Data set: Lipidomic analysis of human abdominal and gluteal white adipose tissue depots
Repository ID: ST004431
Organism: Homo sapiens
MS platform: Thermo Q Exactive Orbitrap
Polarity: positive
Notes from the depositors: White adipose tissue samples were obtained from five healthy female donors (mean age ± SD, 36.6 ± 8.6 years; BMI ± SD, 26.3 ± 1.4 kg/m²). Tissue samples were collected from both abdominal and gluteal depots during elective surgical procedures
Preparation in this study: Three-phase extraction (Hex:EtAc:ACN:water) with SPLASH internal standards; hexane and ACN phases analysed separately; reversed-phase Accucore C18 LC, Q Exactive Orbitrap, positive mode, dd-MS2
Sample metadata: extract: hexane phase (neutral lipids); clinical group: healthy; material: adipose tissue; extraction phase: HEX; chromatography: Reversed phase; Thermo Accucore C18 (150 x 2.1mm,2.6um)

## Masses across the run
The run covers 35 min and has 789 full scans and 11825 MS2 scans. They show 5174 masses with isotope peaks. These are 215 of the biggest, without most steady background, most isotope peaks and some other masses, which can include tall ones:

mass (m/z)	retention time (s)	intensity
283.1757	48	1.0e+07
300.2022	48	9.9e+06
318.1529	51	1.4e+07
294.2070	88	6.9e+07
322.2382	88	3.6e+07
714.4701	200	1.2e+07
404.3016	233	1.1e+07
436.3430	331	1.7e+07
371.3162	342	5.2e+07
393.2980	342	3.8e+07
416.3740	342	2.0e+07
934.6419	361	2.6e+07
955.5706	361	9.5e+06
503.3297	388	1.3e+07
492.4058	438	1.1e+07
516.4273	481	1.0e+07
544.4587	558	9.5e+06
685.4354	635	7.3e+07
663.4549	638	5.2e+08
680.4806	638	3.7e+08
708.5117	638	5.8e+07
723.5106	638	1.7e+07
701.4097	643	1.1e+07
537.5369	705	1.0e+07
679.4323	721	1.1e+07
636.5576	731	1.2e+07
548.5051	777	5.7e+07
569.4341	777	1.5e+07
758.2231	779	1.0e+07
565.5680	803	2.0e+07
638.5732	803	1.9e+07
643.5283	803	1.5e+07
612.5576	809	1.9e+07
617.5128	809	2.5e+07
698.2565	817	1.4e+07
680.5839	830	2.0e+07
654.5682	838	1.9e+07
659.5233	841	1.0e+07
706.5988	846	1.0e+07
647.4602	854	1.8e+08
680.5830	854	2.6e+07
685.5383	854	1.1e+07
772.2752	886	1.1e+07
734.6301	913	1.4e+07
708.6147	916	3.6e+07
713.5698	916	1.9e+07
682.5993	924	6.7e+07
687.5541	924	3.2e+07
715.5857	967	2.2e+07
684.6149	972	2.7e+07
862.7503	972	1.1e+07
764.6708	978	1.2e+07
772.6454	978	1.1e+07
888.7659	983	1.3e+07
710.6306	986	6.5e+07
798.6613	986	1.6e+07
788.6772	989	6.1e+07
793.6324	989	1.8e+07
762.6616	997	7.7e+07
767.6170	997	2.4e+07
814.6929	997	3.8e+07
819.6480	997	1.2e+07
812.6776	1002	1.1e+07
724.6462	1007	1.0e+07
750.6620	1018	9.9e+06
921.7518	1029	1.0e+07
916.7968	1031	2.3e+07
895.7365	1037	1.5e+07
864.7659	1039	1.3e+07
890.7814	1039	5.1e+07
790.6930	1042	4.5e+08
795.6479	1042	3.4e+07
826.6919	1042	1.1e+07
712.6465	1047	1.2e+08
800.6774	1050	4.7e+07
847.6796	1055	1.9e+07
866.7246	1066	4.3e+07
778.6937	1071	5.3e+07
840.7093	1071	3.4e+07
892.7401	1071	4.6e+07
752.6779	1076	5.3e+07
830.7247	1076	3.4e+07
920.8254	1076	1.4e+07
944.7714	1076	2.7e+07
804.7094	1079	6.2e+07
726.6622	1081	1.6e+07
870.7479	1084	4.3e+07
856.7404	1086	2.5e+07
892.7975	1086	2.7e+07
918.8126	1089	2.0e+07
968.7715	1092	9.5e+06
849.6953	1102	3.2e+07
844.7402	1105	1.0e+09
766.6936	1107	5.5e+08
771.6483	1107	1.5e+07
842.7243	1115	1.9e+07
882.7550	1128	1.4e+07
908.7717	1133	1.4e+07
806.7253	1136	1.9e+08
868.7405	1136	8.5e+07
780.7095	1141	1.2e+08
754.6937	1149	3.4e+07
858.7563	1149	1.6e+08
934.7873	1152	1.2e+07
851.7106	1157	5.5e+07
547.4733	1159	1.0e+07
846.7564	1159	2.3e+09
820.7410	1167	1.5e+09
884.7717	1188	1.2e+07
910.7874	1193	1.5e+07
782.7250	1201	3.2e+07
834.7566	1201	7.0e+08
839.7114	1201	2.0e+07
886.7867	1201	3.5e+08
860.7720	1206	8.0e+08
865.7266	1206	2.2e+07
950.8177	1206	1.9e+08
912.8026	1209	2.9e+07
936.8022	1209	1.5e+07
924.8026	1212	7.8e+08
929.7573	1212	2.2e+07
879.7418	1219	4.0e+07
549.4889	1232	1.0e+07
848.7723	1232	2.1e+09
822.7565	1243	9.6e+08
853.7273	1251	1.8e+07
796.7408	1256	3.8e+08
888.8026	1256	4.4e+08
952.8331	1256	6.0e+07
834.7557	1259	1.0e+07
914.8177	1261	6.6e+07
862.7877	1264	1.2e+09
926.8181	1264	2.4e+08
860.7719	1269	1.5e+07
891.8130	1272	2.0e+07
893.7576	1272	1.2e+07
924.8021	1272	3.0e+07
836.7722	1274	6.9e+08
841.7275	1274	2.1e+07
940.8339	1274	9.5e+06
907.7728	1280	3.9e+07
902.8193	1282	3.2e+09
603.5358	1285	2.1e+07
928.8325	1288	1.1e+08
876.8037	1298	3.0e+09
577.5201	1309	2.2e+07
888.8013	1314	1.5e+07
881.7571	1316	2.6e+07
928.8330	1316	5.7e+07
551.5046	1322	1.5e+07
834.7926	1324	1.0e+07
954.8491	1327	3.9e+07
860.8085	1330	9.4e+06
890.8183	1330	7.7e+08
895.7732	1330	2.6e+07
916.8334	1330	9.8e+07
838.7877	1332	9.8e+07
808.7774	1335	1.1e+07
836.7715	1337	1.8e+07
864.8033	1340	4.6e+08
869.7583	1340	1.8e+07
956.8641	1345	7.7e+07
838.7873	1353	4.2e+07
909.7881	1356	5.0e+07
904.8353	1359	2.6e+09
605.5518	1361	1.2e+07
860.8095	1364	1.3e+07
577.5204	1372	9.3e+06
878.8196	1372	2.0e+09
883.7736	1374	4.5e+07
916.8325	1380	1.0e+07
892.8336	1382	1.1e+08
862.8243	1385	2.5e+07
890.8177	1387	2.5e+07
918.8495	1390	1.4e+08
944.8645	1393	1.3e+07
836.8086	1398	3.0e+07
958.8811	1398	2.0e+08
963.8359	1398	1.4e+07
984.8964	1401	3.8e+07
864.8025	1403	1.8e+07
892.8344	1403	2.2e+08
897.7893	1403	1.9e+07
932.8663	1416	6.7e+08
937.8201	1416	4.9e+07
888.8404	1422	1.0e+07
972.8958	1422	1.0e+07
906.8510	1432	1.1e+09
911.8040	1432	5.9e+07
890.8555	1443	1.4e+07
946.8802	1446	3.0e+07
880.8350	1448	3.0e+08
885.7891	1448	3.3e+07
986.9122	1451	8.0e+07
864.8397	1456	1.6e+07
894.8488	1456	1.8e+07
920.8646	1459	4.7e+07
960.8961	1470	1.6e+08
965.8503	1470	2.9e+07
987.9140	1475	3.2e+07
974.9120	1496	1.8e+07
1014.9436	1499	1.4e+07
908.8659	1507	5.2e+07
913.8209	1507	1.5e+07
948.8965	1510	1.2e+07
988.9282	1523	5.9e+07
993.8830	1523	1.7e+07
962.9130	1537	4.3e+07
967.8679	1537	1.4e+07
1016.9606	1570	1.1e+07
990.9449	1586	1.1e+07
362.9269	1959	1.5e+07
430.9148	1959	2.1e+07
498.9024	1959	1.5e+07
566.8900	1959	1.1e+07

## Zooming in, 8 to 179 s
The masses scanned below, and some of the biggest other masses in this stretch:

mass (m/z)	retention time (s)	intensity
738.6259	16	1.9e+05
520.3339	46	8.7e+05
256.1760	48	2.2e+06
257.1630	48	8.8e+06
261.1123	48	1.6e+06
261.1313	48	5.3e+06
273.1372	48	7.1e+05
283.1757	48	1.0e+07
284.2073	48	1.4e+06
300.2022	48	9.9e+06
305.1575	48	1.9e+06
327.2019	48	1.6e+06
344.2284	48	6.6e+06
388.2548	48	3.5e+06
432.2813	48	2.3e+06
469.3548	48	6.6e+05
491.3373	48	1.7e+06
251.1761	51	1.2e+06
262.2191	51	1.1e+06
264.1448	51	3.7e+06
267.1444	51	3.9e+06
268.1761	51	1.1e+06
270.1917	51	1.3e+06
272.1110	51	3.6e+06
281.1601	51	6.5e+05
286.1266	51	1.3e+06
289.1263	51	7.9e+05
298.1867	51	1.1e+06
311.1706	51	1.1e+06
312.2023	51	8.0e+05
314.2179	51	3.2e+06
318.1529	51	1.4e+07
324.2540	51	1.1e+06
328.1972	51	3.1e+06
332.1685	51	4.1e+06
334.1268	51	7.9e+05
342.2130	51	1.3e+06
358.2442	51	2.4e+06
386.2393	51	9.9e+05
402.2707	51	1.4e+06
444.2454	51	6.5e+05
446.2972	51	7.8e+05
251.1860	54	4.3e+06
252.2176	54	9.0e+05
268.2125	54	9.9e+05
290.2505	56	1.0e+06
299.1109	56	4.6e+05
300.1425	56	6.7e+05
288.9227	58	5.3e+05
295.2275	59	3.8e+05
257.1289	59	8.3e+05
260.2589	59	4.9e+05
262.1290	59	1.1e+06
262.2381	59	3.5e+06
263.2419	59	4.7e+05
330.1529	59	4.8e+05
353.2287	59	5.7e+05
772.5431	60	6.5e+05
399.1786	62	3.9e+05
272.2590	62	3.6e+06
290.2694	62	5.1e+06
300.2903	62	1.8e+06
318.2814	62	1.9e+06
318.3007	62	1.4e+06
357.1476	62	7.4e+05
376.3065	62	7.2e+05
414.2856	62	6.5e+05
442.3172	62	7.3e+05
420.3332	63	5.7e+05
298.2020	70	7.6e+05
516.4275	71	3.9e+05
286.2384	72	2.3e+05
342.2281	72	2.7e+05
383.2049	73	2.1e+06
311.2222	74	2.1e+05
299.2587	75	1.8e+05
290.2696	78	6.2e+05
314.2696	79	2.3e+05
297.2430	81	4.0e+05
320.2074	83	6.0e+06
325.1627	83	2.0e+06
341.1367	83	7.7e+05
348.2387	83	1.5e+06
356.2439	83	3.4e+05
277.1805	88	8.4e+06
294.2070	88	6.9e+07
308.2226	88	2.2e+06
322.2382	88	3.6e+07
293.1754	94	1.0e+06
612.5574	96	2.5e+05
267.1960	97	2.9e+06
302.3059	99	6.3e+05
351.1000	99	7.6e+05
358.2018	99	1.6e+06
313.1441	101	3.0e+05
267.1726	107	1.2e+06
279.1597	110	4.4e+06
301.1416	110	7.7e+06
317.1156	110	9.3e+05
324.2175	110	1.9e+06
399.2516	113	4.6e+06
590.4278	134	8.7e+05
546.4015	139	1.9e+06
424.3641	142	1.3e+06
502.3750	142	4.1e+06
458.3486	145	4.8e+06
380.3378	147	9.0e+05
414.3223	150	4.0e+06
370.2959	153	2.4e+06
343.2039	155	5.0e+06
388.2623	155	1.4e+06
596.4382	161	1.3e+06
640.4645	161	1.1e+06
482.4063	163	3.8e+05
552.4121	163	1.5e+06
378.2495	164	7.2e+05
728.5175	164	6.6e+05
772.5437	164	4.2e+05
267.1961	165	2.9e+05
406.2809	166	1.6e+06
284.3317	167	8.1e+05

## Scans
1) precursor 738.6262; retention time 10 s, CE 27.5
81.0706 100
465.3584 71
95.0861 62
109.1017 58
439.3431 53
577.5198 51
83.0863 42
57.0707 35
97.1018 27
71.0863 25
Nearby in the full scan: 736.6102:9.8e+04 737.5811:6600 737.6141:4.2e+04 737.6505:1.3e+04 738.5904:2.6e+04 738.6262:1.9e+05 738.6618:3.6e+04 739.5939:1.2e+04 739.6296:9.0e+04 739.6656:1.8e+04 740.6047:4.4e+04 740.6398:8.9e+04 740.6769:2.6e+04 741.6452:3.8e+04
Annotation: Best ion formula, uncertain: C44H84NO7+.
Annotated peaks:
57.0707 = C4H9+
71.0863 = C5H11+
81.0706 = C6H9+
83.0863 = C6H11+
95.0861 = C7H11+
97.1018 = C7H13+
109.1017 = C8H13+
439.3431 = C26H47O5+
465.3584 = C28H49O5+
577.5198 = C37H69O4+

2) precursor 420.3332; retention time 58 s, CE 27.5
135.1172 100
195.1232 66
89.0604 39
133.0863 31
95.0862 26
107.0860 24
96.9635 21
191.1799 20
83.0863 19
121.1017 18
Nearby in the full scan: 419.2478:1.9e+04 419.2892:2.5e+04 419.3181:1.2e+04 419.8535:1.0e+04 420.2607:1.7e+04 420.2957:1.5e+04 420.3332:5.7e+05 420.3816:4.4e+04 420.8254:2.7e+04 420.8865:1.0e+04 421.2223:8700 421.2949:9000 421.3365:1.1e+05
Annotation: C22H46NO6+; most likely C22H42O6 as [M+NH4]+. No structure assigned. This scan alone may not settle the call. Estimated probability 0.85.
Annotated peaks:
83.0863 = C6H11+
95.0862 = C7H11+
107.0860 = C8H11+
191.1799 = C14H23+
195.1232 = C8H19O5+

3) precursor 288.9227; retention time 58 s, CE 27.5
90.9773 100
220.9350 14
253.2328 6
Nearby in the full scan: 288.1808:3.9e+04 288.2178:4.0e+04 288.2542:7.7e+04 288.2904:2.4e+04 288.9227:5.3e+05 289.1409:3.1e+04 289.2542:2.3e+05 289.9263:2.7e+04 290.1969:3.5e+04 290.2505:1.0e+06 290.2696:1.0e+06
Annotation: Reads as inorganic or metal-containing ion. Estimated probability 0.80.

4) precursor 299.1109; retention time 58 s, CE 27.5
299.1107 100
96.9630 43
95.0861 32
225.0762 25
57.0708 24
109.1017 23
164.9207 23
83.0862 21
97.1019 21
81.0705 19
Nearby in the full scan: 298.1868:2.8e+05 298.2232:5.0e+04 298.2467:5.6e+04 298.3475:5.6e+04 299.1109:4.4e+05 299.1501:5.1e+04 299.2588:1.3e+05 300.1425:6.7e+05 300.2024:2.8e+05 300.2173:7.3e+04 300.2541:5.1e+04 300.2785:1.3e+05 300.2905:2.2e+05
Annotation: Composition C12H20NaO7+; not identified further. This scan alone may not settle the call. Estimated probability 0.97.
Annotated peaks:
57.0708 = C4H9+
81.0705 = C6H9+
83.0862 = C6H11+
95.0861 = C7H11+
97.1019 = C7H13+
109.1017 = C8H13+
225.0762 = C11H13O5+
299.1107 = C12H20NaO7+ (precursor)

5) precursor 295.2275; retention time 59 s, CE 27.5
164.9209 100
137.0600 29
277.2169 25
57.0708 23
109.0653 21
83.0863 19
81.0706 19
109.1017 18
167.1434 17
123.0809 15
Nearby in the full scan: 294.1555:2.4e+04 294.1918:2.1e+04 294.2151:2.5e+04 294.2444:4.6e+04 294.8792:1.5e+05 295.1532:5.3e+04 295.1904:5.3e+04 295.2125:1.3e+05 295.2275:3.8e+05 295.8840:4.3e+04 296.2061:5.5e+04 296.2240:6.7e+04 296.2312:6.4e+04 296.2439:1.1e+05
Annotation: C18H31O3+; most likely C18H30O3 as [M+H]+. No structure assigned. Estimated probability 0.76. The spectrum may be mixed.
Annotated peaks:
57.0708 = C4H9+
81.0706 = C6H9+
83.0863 = C6H11+
109.0653 = C7H9O+
109.1017 = C8H13+
123.0809 = C8H11O+
137.0600 = C8H9O2+
167.1434 = C11H19O+
277.2169 = C18H29O2+ (H2O lost)

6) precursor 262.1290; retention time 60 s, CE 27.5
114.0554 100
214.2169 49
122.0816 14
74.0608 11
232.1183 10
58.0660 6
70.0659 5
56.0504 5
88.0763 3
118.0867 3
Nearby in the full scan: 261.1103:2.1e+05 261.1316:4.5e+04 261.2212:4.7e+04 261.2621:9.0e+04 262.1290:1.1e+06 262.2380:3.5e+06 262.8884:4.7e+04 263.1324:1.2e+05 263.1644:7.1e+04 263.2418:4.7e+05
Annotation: Best ion formula, uncertain: C11H20NO6+. Estimated probability 0.62. The spectrum may be mixed.
Annotated peaks:
56.0504 = C3H6N+
58.0660 = C3H8N+
70.0659 = C4H8N+
74.0608 = C3H8NO+
114.0554 = C5H8NO2+
122.0816 = C4H12NO3+
232.1183 = C10H18NO5+ (CH2O lost)

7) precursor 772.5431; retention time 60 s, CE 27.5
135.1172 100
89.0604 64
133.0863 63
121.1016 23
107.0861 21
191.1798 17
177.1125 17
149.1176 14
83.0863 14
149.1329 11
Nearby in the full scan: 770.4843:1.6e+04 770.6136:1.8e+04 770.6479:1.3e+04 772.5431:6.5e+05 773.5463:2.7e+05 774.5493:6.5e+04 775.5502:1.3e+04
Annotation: Best ion formula, uncertain: C38H78NO14+. The call may need more than this one scan. Estimated probability 0.80.
Annotated peaks:
83.0863 = C6H11+
89.0604 = C4H9O2+
107.0861 = C8H11+
133.0863 = C6H13O3+
177.1125 = C8H17O4+
191.1798 = C14H23+

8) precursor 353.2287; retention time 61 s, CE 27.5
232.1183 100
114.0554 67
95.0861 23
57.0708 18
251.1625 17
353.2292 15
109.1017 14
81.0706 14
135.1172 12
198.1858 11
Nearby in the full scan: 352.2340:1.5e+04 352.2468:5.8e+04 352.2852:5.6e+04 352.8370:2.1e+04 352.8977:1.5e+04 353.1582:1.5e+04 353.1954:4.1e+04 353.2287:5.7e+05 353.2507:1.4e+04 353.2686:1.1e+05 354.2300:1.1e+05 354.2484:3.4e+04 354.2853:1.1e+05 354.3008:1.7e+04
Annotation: Best ion formula, uncertain: C15H33N2O7+. This ion alone may not settle the call. Estimated probability 0.66.
Annotated peaks:
57.0708 = C4H9+
81.0706 = C6H9+
95.0861 = C7H11+
109.1017 = C8H13+
114.0554 = C5H8NO2+
198.1858 = C12H24NO+
353.2292 = C15H33N2O7+ (precursor)

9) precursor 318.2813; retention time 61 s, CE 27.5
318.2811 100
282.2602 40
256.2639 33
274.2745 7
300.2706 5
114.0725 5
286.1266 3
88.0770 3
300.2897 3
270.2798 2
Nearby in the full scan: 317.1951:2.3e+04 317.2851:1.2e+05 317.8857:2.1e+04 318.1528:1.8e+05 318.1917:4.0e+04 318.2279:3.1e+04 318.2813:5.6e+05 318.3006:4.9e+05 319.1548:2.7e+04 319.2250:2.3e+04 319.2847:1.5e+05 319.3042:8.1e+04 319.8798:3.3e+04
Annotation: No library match. Ranked ion formulas (unconfirmed): C18H37FNO2+ 0.15. Mass differences fit 2 H2O to 282.2602. The spectrum may be mixed.

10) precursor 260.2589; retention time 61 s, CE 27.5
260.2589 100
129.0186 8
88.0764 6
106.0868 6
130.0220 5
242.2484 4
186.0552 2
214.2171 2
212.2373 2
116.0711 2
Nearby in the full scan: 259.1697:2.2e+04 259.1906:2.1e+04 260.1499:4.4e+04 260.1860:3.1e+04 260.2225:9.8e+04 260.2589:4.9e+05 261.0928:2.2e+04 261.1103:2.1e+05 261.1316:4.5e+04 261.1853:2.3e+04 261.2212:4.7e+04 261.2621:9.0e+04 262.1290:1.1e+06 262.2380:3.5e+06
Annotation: Composition C15H34NO2+; not identified further.

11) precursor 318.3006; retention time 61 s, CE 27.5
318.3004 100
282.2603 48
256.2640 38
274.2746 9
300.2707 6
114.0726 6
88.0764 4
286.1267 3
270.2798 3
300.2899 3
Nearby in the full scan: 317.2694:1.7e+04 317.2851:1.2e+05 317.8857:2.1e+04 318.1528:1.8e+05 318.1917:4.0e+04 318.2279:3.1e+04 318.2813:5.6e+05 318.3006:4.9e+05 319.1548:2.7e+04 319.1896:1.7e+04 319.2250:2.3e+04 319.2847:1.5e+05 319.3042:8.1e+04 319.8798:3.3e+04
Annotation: Composition C18H40NO3+; not identified further. The spectrum may be mixed.

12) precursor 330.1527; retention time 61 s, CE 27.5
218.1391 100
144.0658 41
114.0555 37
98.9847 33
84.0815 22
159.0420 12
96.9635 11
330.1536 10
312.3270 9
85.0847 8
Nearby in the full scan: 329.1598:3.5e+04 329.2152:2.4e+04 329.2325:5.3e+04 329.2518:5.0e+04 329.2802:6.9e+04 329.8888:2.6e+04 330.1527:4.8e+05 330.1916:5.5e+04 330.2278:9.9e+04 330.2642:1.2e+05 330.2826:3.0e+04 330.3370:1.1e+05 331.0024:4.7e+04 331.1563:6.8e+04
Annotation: Best ion formula, uncertain: C13H25NNaO7+. The call may need more than this one scan. Estimated probability 0.80. The spectrum may be mixed.
Annotated peaks:
84.0815 = C5H10N+
114.0555 = C5H8NO2+
144.0658 = C6H10NO3+
218.1391 = C10H20NO4+
330.1536 = C13H25NNaO7+ (precursor)

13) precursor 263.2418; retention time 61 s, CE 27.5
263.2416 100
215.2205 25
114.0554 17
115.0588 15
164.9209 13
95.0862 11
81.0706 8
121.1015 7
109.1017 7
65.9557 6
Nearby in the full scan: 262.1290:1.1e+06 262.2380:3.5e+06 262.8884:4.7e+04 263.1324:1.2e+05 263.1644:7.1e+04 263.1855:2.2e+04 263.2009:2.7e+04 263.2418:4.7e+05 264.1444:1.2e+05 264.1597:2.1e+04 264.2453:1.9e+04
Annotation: Best ion formula, uncertain: C14H32NO3+. What was isolated is the M+1 isotope of that ion.

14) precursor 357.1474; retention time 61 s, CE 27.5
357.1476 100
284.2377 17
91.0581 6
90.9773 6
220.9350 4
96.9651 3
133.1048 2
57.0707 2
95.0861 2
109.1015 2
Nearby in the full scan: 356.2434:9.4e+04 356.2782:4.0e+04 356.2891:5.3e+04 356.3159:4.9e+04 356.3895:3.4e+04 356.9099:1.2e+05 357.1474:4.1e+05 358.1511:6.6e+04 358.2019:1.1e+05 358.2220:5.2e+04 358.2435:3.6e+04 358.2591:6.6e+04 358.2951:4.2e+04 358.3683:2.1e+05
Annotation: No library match. Formula: undetermined. Low-mass fragments fit 109.1015 C8H13+, 95.0861 C7H11+, 57.0707 C4H9+.

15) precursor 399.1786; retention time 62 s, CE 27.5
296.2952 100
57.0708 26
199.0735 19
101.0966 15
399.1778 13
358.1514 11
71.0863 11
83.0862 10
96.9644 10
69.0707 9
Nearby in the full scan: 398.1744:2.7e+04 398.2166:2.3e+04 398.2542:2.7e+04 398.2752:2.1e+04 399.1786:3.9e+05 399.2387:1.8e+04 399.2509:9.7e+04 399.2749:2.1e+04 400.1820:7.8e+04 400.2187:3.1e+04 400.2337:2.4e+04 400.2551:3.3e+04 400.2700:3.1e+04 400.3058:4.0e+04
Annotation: Composition C18H32KO7+; not identified further. This ion alone may not settle the call. Some main peaks are unassigned, so the spectrum may be mixed.

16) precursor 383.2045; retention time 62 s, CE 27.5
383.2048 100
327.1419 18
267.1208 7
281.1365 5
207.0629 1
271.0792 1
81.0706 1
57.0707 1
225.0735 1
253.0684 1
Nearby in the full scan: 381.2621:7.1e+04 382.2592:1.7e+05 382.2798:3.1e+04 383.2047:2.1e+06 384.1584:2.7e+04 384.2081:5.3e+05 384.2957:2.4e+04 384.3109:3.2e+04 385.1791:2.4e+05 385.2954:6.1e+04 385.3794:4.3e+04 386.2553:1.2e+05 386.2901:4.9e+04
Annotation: Likely Tributyl citrate, CCCCOC(=O)CC(O)(CC(=O)OCCCC)C(=O)OCCCC (C18H32O7, [M+Na]+). Estimated probability 0.89.
Ranked candidates for C18H32O7 [M+Na]+:
Tributyl citrate, CCCCOC(=O)CC(O)(CC(=O)OCCCC)C(=O)OCCCC, p=89%
tris(2-methylpropyl) 2-hydroxypropane-1,2,3-tricarboxylate, CC(C)COC(=O)CC(O)(CC(=O)OCC(C)C)C(=O)OCC(C)C, p=6%
something else, p=5%
Annotated peaks:
81.0706 = C6H9+
207.0629 = C9H12NaO4+
267.1208 = C12H20NaO5+
281.1365 = C13H22NaO5+
327.1419 = C14H24NaO7+ (C4H8 lost)
383.2048 = C18H32NaO7+ (precursor)

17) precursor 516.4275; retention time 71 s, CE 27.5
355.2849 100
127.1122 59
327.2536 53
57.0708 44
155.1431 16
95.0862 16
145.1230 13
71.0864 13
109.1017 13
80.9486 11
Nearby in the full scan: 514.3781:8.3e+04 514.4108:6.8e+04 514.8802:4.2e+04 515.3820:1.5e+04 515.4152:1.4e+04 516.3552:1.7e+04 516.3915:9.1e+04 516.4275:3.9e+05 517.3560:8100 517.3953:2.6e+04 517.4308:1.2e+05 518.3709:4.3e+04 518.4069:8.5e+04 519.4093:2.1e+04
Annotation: Composition C29H58NO6+; not identified further. Estimated probability 1.00. Likely class: Glycerolipids.
Annotated peaks:
57.0708 = C4H9+
71.0864 = C5H11+
95.0862 = C7H11+
109.1017 = C8H13+
127.1122 = C8H15O+
145.1230 = C8H17O2+
155.1431 = C10H19O+
327.2536 = C19H35O4+
355.2849 = C21H39O4+

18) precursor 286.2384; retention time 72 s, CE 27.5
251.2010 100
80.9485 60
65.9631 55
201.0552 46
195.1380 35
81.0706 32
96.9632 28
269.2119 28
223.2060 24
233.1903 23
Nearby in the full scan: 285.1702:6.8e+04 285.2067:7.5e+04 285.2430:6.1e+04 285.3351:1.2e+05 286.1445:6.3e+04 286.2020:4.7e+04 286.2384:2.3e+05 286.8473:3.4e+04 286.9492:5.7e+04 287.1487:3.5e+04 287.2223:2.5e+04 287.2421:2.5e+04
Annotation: Composition C16H32NO3+; not identified further. Estimated probability 0.94.
Annotated peaks:
81.0706 = C6H9+
223.2060 = C15H27O+ (CH5NO2 lost)
233.1903 = C16H25O+ (2 H2O + NH3 lost)
251.2010 = C16H27O2+ (H2O + NH3 lost)
269.2119 = C16H29O3+ (NH3 lost)

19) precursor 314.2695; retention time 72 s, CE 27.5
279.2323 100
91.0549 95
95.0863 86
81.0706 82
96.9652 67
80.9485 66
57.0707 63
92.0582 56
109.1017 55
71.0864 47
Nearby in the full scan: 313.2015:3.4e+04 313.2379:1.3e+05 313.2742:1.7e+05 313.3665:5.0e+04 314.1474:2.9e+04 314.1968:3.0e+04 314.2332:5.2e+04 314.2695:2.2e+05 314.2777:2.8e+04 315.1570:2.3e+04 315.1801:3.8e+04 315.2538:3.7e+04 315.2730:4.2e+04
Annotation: Composition C18H36NO3+; not identified further. Estimated probability 1.00.
Annotated peaks:
57.0707 = C4H9+
71.0864 = C5H11+
81.0706 = C6H9+
91.0549 = C7H7+
95.0863 = C7H11+
109.1017 = C8H13+
279.2323 = C18H31O2+ (H2O + NH3 lost)

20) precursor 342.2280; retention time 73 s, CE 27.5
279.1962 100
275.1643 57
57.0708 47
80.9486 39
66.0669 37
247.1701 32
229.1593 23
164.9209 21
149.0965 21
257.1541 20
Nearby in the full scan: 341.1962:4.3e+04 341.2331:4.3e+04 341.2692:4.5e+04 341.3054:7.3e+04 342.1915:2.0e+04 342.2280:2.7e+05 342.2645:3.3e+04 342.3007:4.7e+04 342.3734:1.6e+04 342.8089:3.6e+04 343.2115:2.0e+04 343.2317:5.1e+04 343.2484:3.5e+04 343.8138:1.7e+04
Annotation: C18H32NO5+; most likely C18H28O5 as [M+NH4]+. No structure assigned. Estimated probability 0.95.
Annotated peaks:
57.0708 = C4H9+
149.0965 = C10H13O+
229.1593 = C16H21O+
247.1701 = C16H23O2+
257.1541 = C17H21O2+
279.1962 = C17H27O3+ (CH5NO2 lost)

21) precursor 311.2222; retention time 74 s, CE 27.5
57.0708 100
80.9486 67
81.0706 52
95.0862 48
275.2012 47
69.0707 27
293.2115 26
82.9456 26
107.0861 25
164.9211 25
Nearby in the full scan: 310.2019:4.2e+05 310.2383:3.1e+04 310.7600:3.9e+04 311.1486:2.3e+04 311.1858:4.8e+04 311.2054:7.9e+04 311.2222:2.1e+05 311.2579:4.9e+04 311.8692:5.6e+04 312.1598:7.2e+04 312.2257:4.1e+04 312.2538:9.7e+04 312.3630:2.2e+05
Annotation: Composition C18H31O4+; not identified further. Estimated probability 0.99.
Annotated peaks:
57.0708 = C4H9+
69.0707 = C5H9+
81.0706 = C6H9+
95.0862 = C7H11+
107.0861 = C8H11+
275.2012 = C18H27O2+ (2 H2O lost)
293.2115 = C18H29O3+ (H2O lost)

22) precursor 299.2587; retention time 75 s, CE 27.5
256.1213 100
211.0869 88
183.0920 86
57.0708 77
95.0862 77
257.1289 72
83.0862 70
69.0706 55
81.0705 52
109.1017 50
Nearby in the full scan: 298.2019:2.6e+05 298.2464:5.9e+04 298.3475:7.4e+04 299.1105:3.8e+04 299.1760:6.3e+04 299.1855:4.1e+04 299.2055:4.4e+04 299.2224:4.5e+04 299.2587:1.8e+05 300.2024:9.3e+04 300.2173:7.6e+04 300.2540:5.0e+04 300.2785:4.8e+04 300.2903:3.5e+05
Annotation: Composition C18H35O3+; not identified further. Estimated probability 0.99. The spectrum may be mixed.
Ranked candidates:
FA 18:1+1O, CCCCCCCCC1OC1CCCCCCCC(=O)O as [M+H]+, p=28%
9,10-Dihydroxystearic acid, CCCCCCCCC(O)C(O)CCCCCCCC(=O)O as [M+H-H2O]+, p=8%
something else, p=64%
Annotated peaks:
57.0708 = C4H9+
69.0706 = C5H9+
81.0705 = C6H9+
83.0862 = C6H11+
95.0862 = C7H11+
109.1017 = C8H13+

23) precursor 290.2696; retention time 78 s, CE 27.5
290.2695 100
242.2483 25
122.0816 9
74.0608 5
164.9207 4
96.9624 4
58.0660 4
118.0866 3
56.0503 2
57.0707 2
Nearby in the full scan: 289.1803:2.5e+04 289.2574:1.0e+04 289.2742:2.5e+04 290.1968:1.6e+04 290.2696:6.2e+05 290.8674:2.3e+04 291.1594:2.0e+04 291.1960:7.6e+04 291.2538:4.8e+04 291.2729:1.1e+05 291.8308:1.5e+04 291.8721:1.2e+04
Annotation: C16H36NO3+; most likely C16H35NO3 as [M+H]+. No structure assigned. Estimated probability 0.87. Likely class: Organonitrogen compounds.
Ranked candidates for C16H35NO3 [M+H]+:
N,N-bis(2-hydroxyethyl)dodecan-1-amine oxide, CCCCCCCCCCCC[N+]([O-])(CCO)CCO, p=49%
something else, p=51%
Annotated peaks:
56.0503 = C3H6N+
57.0707 = C4H9+
58.0660 = C3H8N+
74.0608 = C3H8NO+
118.0866 = C5H12NO2+
122.0816 = C4H12NO3+
242.2483 = C15H32NO+ (CH4O2 lost)
290.2695 = C16H36NO3+ (precursor)

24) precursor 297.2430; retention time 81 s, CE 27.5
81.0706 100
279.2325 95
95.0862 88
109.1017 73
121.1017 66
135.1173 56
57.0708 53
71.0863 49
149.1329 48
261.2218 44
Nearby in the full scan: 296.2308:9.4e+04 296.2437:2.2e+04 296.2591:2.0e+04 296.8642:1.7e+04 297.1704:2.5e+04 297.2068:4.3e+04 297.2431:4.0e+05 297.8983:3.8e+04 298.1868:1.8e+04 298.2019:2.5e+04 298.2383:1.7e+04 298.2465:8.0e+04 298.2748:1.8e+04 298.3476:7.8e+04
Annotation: Composition C18H33O3+; not identified further. Estimated probability 1.00.
Annotated peaks:
57.0708 = C4H9+
71.0863 = C5H11+
81.0706 = C6H9+
95.0862 = C7H11+
109.1017 = C8H13+
261.2218 = C18H29O+ (2 H2O lost)
279.2325 = C18H31O2+ (H2O lost)

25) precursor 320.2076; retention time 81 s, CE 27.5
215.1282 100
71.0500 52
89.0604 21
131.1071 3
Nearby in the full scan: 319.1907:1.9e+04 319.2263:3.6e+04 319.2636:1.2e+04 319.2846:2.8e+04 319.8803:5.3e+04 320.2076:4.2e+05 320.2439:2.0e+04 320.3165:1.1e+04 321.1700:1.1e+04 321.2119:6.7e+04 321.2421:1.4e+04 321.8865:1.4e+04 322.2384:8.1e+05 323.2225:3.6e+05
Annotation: Composition C15H30NO6+; not identified further. Estimated probability 1.00.
Annotated peaks:
71.0500 = C4H7O+
89.0604 = C4H9O2+
215.1282 = C11H19O4+

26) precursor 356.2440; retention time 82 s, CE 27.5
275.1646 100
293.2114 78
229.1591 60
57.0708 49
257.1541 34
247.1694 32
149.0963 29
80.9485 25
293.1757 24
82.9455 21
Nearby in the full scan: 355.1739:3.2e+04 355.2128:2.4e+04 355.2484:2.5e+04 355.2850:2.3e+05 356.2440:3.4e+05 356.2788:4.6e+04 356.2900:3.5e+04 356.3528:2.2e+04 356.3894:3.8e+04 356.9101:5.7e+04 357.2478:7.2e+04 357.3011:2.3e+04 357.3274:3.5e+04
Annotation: C19H34NO5+; most likely C19H30O5 as [M+NH4]+. No structure assigned. Estimated probability 0.93.
Annotated peaks:
57.0708 = C4H9+
149.0963 = C10H13O+
229.1591 = C16H21O+
257.1541 = C17H21O2+
275.1646 = C17H23O3+
293.1757 = C17H25O4+

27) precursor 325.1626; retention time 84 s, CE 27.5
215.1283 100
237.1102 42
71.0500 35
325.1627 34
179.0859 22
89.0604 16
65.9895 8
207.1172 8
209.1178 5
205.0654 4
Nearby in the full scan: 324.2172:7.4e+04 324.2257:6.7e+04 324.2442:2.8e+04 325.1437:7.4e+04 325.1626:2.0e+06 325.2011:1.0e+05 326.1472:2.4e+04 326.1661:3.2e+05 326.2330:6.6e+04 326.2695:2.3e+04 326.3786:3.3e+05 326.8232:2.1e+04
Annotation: Appears at about the same time as scan 25, and together they fit one molecule, C15H26O6, as [M+NH4]+ there and [M+Na]+ here. Likely Tributyrin (C4:0), CCCC(=O)OCC(COC(=O)CCC)OC(=O)CCC (C15H26O6, [M+Na]+). Estimated probability 0.83. Likely class: Glycerolipids.
Ranked candidates for C15H26O6 [M+Na]+:
Tributyrin (C4:0), CCCC(=O)OCC(COC(=O)CCC)OC(=O)CCC, p=83%
1,1-di(butanoyloxy)propyl butanoate, CCCC(=O)OC(CC)(OC(=O)CCC)OC(=O)CCC, p=4%
2,3-bis(2-methylpropanoyloxy)propyl 2-methylpropanoate, CC(C)C(=O)OCC(COC(=O)C(C)C)OC(=O)C(C)C, p=3%
something else, p=10%
Annotated peaks:
71.0500 = C4H7O+
89.0604 = C4H9O2+
209.1178 = C12H17O3+
215.1283 = C11H19O4+
237.1102 = C11H18NaO4+ (C4H8O2 lost)
325.1627 = C15H26NaO6+ (precursor)

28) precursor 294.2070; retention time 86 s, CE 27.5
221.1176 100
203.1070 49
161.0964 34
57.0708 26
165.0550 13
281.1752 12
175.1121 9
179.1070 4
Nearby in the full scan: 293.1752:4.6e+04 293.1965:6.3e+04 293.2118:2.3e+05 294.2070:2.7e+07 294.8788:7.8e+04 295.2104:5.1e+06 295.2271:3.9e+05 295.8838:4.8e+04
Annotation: Composition C17H28NO3+; not identified further. Estimated probability 1.00. Likely class: Benzene and substituted derivatives.
Annotated peaks:
57.0708 = C4H9+
161.0964 = C11H13O+
165.0550 = C9H9O3+
175.1121 = C12H15O+
179.1070 = C11H15O2+
221.1176 = C13H17O3+ (C4H11N lost)

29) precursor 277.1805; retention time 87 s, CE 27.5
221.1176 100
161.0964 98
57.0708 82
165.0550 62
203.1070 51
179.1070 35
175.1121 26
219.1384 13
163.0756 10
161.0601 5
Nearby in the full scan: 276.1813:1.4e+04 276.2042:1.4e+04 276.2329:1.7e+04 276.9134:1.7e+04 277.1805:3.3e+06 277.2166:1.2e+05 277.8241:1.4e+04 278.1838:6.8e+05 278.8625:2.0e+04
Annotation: Composition C17H25O3+; not identified further. Estimated probability 1.00.
Ranked candidates for C17H24O3 [M+H]+:
CC(C)(C)C1=CC(=CC(=O)CO)C=C(C(C)(C)C)C1=O, p=10%
something else, p=90%
Annotated peaks:
57.0708 = C4H9+
161.0601 = C10H9O2+
161.0964 = C11H13O+
163.0756 = C10H11O2+
165.0550 = C9H9O3+
175.1121 = C12H15O+
179.1070 = C11H15O2+ (C6H10O lost)
203.1070 = C13H15O2+ (C4H10O lost)
219.1384 = C14H19O2+ (C3H6O lost)
221.1176 = C13H17O3+ (C4H8 lost)

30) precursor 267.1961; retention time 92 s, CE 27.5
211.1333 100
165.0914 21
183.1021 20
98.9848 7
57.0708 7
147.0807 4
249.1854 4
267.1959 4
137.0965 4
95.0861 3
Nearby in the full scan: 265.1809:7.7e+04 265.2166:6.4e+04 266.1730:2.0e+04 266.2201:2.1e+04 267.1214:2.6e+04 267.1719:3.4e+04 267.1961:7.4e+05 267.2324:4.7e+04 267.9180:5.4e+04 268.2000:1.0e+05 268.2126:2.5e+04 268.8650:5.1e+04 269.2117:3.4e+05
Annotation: Composition C16H27O3+; not identified further. Estimated probability 0.99.
Annotated peaks:
57.0708 = C4H9+
165.0914 = C10H13O2+
183.1021 = C10H15O3+ (C6H12 lost)
211.1333 = C12H19O3+ (C4H8 lost)
267.1959 = C16H27O3+ (precursor)

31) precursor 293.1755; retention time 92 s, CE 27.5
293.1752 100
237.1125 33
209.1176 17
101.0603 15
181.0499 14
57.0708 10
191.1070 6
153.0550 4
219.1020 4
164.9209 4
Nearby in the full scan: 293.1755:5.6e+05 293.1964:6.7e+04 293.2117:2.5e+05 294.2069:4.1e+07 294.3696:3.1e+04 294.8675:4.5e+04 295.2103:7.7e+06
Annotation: Composition C17H25O4+; not identified further. Estimated probability 0.99.
Annotated peaks:
57.0708 = C4H9+
101.0603 = C5H9O2+
153.0550 = C8H9O3+
181.0499 = C9H9O4+
191.1070 = C12H15O2+
209.1176 = C12H17O3+ (C5H8O lost)
219.1020 = C13H15O3+ (C4H10O lost)
237.1125 = C13H17O4+ (C4H8 lost)
293.1752 = C17H25O4+ (precursor)

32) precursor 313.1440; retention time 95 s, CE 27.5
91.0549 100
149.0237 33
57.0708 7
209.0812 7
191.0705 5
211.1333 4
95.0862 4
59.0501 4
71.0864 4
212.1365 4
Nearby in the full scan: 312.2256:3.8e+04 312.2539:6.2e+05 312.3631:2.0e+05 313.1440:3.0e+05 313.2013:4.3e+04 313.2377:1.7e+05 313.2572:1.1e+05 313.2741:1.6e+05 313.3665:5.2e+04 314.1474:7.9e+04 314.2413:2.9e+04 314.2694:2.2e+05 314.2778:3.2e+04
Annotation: Benzyl butyl phthalate, CCCCOC(=O)c1ccccc1C(=O)OCc1ccccc1 or a close isomer (C19H20O4, [M+H]+). Estimated probability 0.91.
Annotated peaks:
57.0708 = C4H9+
59.0501 = C3H7O+
91.0549 = C7H7+
95.0862 = C7H11+
149.0237 = C8H5O3+
191.0705 = C11H11O3+
209.0812 = C11H13O4+

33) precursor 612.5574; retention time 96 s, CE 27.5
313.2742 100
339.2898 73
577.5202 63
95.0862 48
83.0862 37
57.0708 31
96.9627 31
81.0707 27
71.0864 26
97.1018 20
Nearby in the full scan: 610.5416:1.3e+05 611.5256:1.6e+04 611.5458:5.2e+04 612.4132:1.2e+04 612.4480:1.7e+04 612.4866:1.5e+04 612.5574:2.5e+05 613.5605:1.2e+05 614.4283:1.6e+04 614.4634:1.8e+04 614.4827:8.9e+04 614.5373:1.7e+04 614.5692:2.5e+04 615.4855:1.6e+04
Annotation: diacylglycerol; DG 16:0_18:1; C37H70O5; [M+NH4]+.
Annotated peaks:
57.0708 = C4H9+
71.0864 = C5H11+
81.0707 = C6H9+
83.0862 = C6H11+
95.0862 = C7H11+
97.1018 = C7H13+
313.2742 = C19H37O3+
577.5202 = C37H69O4+ (H2O + NH3 lost)

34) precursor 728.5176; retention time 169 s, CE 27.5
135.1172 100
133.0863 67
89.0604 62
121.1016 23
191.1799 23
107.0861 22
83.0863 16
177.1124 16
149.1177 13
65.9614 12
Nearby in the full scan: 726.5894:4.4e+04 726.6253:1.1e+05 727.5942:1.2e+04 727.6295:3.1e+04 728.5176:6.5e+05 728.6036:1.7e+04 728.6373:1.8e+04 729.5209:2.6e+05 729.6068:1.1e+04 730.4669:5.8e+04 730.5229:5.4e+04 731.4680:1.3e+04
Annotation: Best ion formula, uncertain: C36H74NO13+. The call may need more than this one scan. Estimated probability 0.81.
Ranked candidates for C36H70O13 [M+NH4]+:
CCCCCCCCCC(=O)OCCOCCOCCOCCOCCOCCOCCOCCOCCOCCOC(=O)CCCCC, p=12%
CCCCC(CC)C(=O)OCCOCCOCCOCCOCCOCCOCCOCCOCCOCCOC(=O)C(CC)CCCC, p=8%
CCCCCCCC(=O)OCCOCCOCCOCCOCCOCCOCCOCCOCCOCCOC(=O)C(CC)CCCC, p=4%
something else, p=76%
Annotated peaks:
83.0863 = C6H11+
89.0604 = C4H9O2+
107.0861 = C8H11+
133.0863 = C6H13O3+
177.1124 = C8H17O4+
191.1799 = C14H23+

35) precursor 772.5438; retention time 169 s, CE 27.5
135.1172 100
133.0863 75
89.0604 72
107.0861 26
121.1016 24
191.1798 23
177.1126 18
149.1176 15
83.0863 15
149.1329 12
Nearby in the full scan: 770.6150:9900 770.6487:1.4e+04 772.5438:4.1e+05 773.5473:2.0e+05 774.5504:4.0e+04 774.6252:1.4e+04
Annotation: Best ion formula, uncertain: C38H78NO14+. The call may need more than this one scan. Estimated probability 0.80.
Annotated peaks:
83.0863 = C6H11+
89.0604 = C4H9O2+
107.0861 = C8H11+
133.0863 = C6H13O3+
177.1126 = C8H17O4+
191.1798 = C14H23+

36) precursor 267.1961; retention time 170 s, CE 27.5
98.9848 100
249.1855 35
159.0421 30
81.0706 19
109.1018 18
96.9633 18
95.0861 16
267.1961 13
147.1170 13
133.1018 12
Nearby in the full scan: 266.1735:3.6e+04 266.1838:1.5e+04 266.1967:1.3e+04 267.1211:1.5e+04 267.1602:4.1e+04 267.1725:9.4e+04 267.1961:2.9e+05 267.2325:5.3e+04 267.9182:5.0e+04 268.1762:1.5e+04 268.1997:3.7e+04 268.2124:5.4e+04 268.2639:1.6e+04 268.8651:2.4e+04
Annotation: Composition C16H27O3+; not identified further. Estimated probability 0.96.
Annotated peaks:
81.0706 = C6H9+
95.0861 = C7H11+
109.1018 = C8H13+
133.1018 = C10H13+
147.1170 = C11H15+
249.1855 = C16H25O2+ (H2O lost)
267.1961 = C16H27O3+ (precursor)

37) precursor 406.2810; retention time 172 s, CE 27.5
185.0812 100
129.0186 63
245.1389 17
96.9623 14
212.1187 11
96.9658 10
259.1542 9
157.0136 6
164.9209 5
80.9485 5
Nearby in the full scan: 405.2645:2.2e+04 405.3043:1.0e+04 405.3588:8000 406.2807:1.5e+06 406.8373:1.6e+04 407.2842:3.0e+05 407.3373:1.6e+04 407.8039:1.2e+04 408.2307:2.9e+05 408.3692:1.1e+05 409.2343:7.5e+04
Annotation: Tentatively CCCCCCOC(=O)C(O)(CC(=O)OCCCC)CC(=O)OCCCC or a related isomer (C20H36O7, [M+NH4]+). Estimated probability 0.52. Likely class: Carboxylic acids and derivatives.
Ranked candidates for C20H36O7 [M+NH4]+:
CCCCCCOC(=O)C(O)(CC(=O)OCCCC)CC(=O)OCCCC, p=41%
CCCCCCOC(=O)CC(O)(CC(=O)OCCCC)C(=O)OCCCC (in silico), p=7%
something else, p=52%
Annotated peaks:
129.0186 = C5H5O4+
157.0136 = C6H5O5+
185.0812 = C9H13O4+
245.1389 = C12H21O5+

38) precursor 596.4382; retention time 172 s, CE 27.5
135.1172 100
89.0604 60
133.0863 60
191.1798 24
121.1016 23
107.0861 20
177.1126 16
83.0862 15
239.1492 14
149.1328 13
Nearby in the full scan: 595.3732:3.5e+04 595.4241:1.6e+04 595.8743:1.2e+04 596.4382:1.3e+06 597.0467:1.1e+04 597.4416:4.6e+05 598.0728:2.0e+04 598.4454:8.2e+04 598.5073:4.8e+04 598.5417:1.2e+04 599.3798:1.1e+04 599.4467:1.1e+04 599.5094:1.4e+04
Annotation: Best ion formula, uncertain: C30H62NO10+. Estimated probability 0.52.
Annotated peaks:
83.0862 = C6H11+
89.0604 = C4H9O2+
107.0861 = C8H11+
133.0863 = C6H13O3+
177.1126 = C8H17O4+
191.1798 = C14H23+
239.1492 = C10H23O6+

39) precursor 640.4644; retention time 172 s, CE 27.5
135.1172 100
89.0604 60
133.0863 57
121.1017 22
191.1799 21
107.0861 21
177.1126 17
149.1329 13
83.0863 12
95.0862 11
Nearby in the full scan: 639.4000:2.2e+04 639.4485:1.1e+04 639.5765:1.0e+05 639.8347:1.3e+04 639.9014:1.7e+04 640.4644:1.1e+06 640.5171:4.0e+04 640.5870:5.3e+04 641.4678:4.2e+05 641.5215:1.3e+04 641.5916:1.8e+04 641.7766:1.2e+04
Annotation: Best ion formula, uncertain: C32H66NO11+. The call may need more than this one scan. Estimated probability 0.79.
Annotated peaks:
83.0863 = C6H11+
89.0604 = C4H9O2+
95.0862 = C7H11+
107.0861 = C8H11+
133.0863 = C6H13O3+
177.1126 = C8H17O4+
191.1799 = C14H23+

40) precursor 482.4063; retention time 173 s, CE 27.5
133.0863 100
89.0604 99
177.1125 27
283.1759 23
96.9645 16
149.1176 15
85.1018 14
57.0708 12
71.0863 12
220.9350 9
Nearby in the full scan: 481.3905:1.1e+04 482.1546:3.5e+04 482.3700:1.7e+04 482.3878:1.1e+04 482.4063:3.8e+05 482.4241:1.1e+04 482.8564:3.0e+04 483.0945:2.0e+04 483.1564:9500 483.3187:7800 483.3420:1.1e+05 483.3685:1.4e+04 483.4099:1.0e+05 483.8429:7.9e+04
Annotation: C25H56NO7+; most likely C25H52O7 as [M+NH4]+. No structure assigned. Estimated probability 0.87. Likely class: Organooxygen compounds.
Ranked candidates for C25H52O7 [M+NH4]+:
CCCCCCCCCCCCCOCCOCCOCCOCCOCCOCCO, p=15%
CCCCCCCCCCCC(C)OCCOCCOCCOCCOCCOCCO (in silico), p=8%
something else, p=77%
Annotated peaks:
57.0708 = C4H9+
71.0863 = C5H11+
85.1018 = C6H13+
283.1759 = C12H27O7+

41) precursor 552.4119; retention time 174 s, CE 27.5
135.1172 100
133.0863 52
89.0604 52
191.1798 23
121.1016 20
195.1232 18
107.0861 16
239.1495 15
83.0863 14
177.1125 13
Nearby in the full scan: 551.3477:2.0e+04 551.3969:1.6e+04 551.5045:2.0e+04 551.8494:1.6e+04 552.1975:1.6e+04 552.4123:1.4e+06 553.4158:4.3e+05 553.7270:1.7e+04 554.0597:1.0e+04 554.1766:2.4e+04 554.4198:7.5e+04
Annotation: Best ion formula, uncertain: C28H58NO9+. Estimated probability 0.64.
Annotated peaks:
83.0863 = C6H11+
89.0604 = C4H9O2+
107.0861 = C8H11+
133.0863 = C6H13O3+
177.1125 = C8H17O4+
191.1798 = C14H23+
195.1232 = C8H19O5+
239.1495 = C10H23O6+

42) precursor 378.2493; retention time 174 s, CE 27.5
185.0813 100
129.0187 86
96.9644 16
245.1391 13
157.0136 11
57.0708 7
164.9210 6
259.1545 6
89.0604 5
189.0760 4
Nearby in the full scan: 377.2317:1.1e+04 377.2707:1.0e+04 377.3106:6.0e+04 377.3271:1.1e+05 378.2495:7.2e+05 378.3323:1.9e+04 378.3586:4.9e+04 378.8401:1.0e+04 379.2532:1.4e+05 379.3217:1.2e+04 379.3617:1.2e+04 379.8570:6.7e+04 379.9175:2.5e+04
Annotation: Likely Tributyl citrate, CCCCOC(=O)CC(O)(CC(=O)OCCCC)C(=O)OCCCC (C18H32O7, [M+NH4]+). Estimated probability 0.72. Likely class: Carboxylic acids and derivatives.
Ranked candidates for C18H32O7 [M+NH4]+:
Tributyl citrate, CCCCOC(=O)CC(O)(CC(=O)OCCCC)C(=O)OCCCC, p=72%
tris(2-methylpropyl) 2-hydroxypropane-1,2,3-tricarboxylate, CC(C)COC(=O)CC(O)(CC(=O)OCC(C)C)C(=O)OCC(C)C, p=5%
dibutyl 2-(1-butylperoxyethenyl)-2-hydroxybutanedioate, C=C(OOCCCC)C(O)(CC(=O)OCCCC)C(=O)OCCCC, p=3%
something else, p=20%
Annotated peaks:
57.0708 = C4H9+
89.0604 = C4H9O2+
129.0187 = C5H5O4+
157.0136 = C6H5O5+
185.0813 = C9H13O4+
189.0760 = C8H13O5+
245.1391 = C12H21O5+
259.1545 = C13H23O5+

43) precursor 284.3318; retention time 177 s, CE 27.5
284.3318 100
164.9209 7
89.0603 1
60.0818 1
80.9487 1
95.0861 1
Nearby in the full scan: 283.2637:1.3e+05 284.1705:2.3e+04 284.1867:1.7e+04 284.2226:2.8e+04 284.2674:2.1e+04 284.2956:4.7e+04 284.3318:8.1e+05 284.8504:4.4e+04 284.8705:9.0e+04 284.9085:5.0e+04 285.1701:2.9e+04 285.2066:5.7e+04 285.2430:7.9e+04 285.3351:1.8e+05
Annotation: Best ion formula, uncertain: C19H42N+. The call may need more than this one scan.

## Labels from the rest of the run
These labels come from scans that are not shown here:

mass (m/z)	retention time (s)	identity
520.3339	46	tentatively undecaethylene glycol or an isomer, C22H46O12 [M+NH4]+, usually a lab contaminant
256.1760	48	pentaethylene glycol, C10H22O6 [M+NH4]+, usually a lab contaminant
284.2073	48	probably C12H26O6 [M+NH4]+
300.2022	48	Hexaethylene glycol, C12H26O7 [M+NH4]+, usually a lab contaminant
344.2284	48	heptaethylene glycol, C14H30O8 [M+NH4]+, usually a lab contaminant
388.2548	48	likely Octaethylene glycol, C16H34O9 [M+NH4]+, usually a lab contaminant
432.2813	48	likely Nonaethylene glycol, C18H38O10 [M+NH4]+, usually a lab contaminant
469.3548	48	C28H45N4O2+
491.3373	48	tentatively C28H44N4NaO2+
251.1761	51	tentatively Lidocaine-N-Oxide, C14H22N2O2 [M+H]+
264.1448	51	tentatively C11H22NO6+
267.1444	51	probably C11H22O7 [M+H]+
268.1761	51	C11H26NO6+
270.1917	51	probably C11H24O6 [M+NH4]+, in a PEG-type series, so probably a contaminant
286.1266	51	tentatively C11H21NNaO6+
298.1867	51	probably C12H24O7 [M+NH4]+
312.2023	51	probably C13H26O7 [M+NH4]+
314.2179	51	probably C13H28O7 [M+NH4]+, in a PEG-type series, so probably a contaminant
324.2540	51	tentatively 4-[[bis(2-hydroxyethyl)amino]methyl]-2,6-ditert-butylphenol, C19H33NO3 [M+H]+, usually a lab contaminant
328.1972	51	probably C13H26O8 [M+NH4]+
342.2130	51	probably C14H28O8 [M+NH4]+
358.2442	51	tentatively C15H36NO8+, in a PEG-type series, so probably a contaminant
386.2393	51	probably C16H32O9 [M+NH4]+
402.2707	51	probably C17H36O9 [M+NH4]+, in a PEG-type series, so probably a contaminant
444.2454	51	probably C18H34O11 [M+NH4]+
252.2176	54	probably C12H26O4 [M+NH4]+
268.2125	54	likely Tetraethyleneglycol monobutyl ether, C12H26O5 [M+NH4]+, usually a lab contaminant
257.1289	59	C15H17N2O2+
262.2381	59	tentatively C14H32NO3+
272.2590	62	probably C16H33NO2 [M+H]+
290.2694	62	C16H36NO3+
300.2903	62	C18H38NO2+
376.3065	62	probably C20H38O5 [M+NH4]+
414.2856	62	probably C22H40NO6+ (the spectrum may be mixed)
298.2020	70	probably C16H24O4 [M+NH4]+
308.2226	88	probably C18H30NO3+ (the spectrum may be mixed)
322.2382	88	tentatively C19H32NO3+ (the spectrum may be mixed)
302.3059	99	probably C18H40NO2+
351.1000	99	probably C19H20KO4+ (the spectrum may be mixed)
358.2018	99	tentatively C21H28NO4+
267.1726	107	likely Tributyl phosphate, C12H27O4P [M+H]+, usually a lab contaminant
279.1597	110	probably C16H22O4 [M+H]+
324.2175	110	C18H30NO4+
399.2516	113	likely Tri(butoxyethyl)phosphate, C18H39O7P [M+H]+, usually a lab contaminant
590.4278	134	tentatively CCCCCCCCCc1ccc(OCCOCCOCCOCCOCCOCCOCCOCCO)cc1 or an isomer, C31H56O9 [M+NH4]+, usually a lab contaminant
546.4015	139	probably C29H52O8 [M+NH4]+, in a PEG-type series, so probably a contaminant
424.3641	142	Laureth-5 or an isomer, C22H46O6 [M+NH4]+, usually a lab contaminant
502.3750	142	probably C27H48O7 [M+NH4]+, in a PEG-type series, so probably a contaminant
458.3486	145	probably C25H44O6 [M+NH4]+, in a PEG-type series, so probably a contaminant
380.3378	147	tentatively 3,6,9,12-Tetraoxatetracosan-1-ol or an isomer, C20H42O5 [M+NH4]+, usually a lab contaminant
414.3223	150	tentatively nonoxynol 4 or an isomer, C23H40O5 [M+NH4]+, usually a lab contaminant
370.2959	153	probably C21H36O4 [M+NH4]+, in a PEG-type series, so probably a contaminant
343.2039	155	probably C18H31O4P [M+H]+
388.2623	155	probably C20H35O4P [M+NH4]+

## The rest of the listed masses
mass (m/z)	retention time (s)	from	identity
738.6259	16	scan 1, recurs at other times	tentatively C44H84NO7+ (perhaps background, or a peak's tail)
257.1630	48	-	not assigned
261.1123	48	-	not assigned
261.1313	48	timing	probably [M+Na]+ of the molecule that gives 256.1760 (pentaethylene glycol), usually a lab contaminant
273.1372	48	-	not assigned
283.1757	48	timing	probably [M+H]+ of the molecule that gives 300.2022 (Hexaethylene glycol), usually a lab contaminant
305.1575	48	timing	probably [M+Na]+ of the molecule that gives 300.2022 (Hexaethylene glycol), usually a lab contaminant
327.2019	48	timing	probably [M+H]+ of the molecule that gives 344.2284 (heptaethylene glycol), usually a lab contaminant
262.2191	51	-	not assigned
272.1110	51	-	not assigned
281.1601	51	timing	probably [M+H]+ of the molecule that gives 298.1867 (C12H24O7)
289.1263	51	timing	probably [M+Na]+ of the molecule that gives 267.1444 (C11H22O7)
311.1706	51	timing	probably [M+H]+ of the molecule that gives 328.1972 (C13H26O8)
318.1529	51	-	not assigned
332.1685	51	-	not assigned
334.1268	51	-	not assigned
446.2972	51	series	likely a PEG-type polymer or detergent, one of a series 44.026 Da apart in neutral mass
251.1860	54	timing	probably [M+H]+ of the molecule that gives 268.2125 (likely Tetraethyleneglycol monobutyl ether), usually a lab contaminant
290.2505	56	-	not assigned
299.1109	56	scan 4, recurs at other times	probably C12H20NaO7+ (perhaps background, or a peak's tail)
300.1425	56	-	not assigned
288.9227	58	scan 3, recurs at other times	probably an inorganic or metal-containing ion (perhaps background, or a peak's tail)
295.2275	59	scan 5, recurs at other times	probably C18H30O3 [M+H]+ (the spectrum may be mixed) (perhaps background, or a peak's tail)
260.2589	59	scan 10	probably C15H34NO2+
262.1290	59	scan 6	tentatively C11H20NO6+ (the spectrum may be mixed)
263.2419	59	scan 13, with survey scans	probably an isotope peak of 262.2381
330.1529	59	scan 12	tentatively C13H25NNaO7+ (the spectrum may be mixed)
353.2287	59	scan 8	tentatively C15H33N2O7+
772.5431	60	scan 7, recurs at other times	tentatively C38H78NO14+ (perhaps background, or a peak's tail)
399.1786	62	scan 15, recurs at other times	probably C18H32KO7+ (the spectrum may be mixed) (perhaps background, or a peak's tail)
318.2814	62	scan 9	not assigned
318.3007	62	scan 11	probably C18H40NO3+ (the spectrum may be mixed)
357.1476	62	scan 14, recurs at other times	not assigned (perhaps background, or a peak's tail)
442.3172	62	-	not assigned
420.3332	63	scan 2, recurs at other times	probably C22H42O6 [M+NH4]+ (perhaps background, or a peak's tail)
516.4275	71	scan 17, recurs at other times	C29H58NO6+ (perhaps background, or a peak's tail)
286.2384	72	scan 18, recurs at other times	C16H32NO3+ (perhaps background, or a peak's tail)
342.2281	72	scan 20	probably C18H28O5 [M+NH4]+
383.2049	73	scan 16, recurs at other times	likely Tributyl citrate, C18H32O7 [M+Na]+, usually a lab contaminant (perhaps background, or a peak's tail)
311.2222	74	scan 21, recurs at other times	C18H31O4+ (perhaps background, or a peak's tail)
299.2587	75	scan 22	C18H35O3+ (the spectrum may be mixed)
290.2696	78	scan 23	probably C16H35NO3 [M+H]+
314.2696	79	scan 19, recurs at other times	C18H36NO3+ (perhaps background, or a peak's tail)
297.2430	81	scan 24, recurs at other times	C18H33O3+ (perhaps background, or a peak's tail)
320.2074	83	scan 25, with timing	probably [M+NH4]+ of the molecule that gives 325.1627 (likely Tributyrin (C4:0))
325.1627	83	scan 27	likely Tributyrin (C4:0), C15H26O6 [M+Na]+
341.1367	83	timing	probably [M+K]+ of the molecule that gives 325.1627 (likely Tributyrin (C4:0))
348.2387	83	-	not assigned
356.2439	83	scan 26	probably C19H30O5 [M+NH4]+
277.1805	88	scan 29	C17H25O3+
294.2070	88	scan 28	C17H28NO3+
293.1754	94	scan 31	C17H25O4+
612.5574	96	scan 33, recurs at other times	DG 16:0_18:1, C37H70O5 [M+NH4]+ (perhaps background, or a peak's tail)
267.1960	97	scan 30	C16H27O3+
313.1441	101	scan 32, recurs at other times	Benzyl butyl phthalate or an isomer, C19H20O4 [M+H]+, usually a lab contaminant (perhaps background, or a peak's tail)
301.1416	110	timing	probably [M+Na]+ of the molecule that gives 279.1597 (C16H22O4)
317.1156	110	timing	probably [M+K]+ of the molecule that gives 279.1597 (C16H22O4)
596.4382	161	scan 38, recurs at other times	tentatively C30H62NO10+ (perhaps background, or a peak's tail)
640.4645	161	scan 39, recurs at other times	tentatively C32H66NO11+ (perhaps background, or a peak's tail)
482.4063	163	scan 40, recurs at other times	probably C25H52O7 [M+NH4]+ (perhaps background, or a peak's tail)
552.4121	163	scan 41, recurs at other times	tentatively C28H58NO9+ (perhaps background, or a peak's tail)
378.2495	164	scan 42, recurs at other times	likely Tributyl citrate, C18H32O7 [M+NH4]+, usually a lab contaminant (perhaps background, or a peak's tail)
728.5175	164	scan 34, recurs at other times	tentatively C36H74NO13+ (perhaps background, or a peak's tail)
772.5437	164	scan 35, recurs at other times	tentatively C38H78NO14+ (perhaps background, or a peak's tail)
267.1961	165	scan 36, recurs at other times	C16H27O3+ (perhaps background, or a peak's tail)
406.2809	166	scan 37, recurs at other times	tentatively CCCCCCOC(=O)C(O)(CC(=O)OCCCC)CC(=O)OCCCC or an isomer, C20H36O7 [M+NH4]+, usually a lab contaminant (perhaps background, or a peak's tail)
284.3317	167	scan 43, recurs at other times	tentatively C19H42N+ (perhaps background, or a peak's tail)

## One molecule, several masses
- At 48 s, 3 masses probably come from one molecule, Hexaethylene glycol (C12H26O7), usually a lab contaminant: 300.2022 [M+NH4]+, 283.1757 [M+H]+ and 305.1575 [M+Na]+.
- At 48 s, 2 masses probably come from one molecule, heptaethylene glycol (C14H30O8), usually a lab contaminant: 344.2284 [M+NH4]+ and 327.2019 [M+H]+.
- At 48 s, 2 masses probably come from one molecule, pentaethylene glycol (C10H22O6), usually a lab contaminant: 256.1760 [M+NH4]+ and 261.1313 [M+Na]+.
- At 51 s, 2 masses probably come from one molecule, C11H22O7: 267.1444 [M+H]+ and 289.1263 [M+Na]+.
- At 51 s, 2 masses probably come from one molecule, C13H26O8: 328.1972 [M+NH4]+ and 311.1706 [M+H]+.
- At 51 s, 2 masses probably come from one molecule, C12H24O7: 298.1867 [M+NH4]+ and 281.1601 [M+H]+.
- At 54 s, 2 masses probably come from one molecule, likely Tetraethyleneglycol monobutyl ether (C12H26O5), usually a lab contaminant: 268.2125 [M+NH4]+ and 251.1860 [M+H]+.
- At 83 s, 3 masses probably come from one molecule, likely Tributyrin (C4:0) (C15H26O6): 325.1627 [M+Na]+, 320.2074 [M+NH4]+ and 341.1367 [M+K]+.
- At 110 s, 3 masses probably come from one molecule, C16H22O4: 279.1597 [M+H]+, 301.1416 [M+Na]+ and 317.1156 [M+K]+.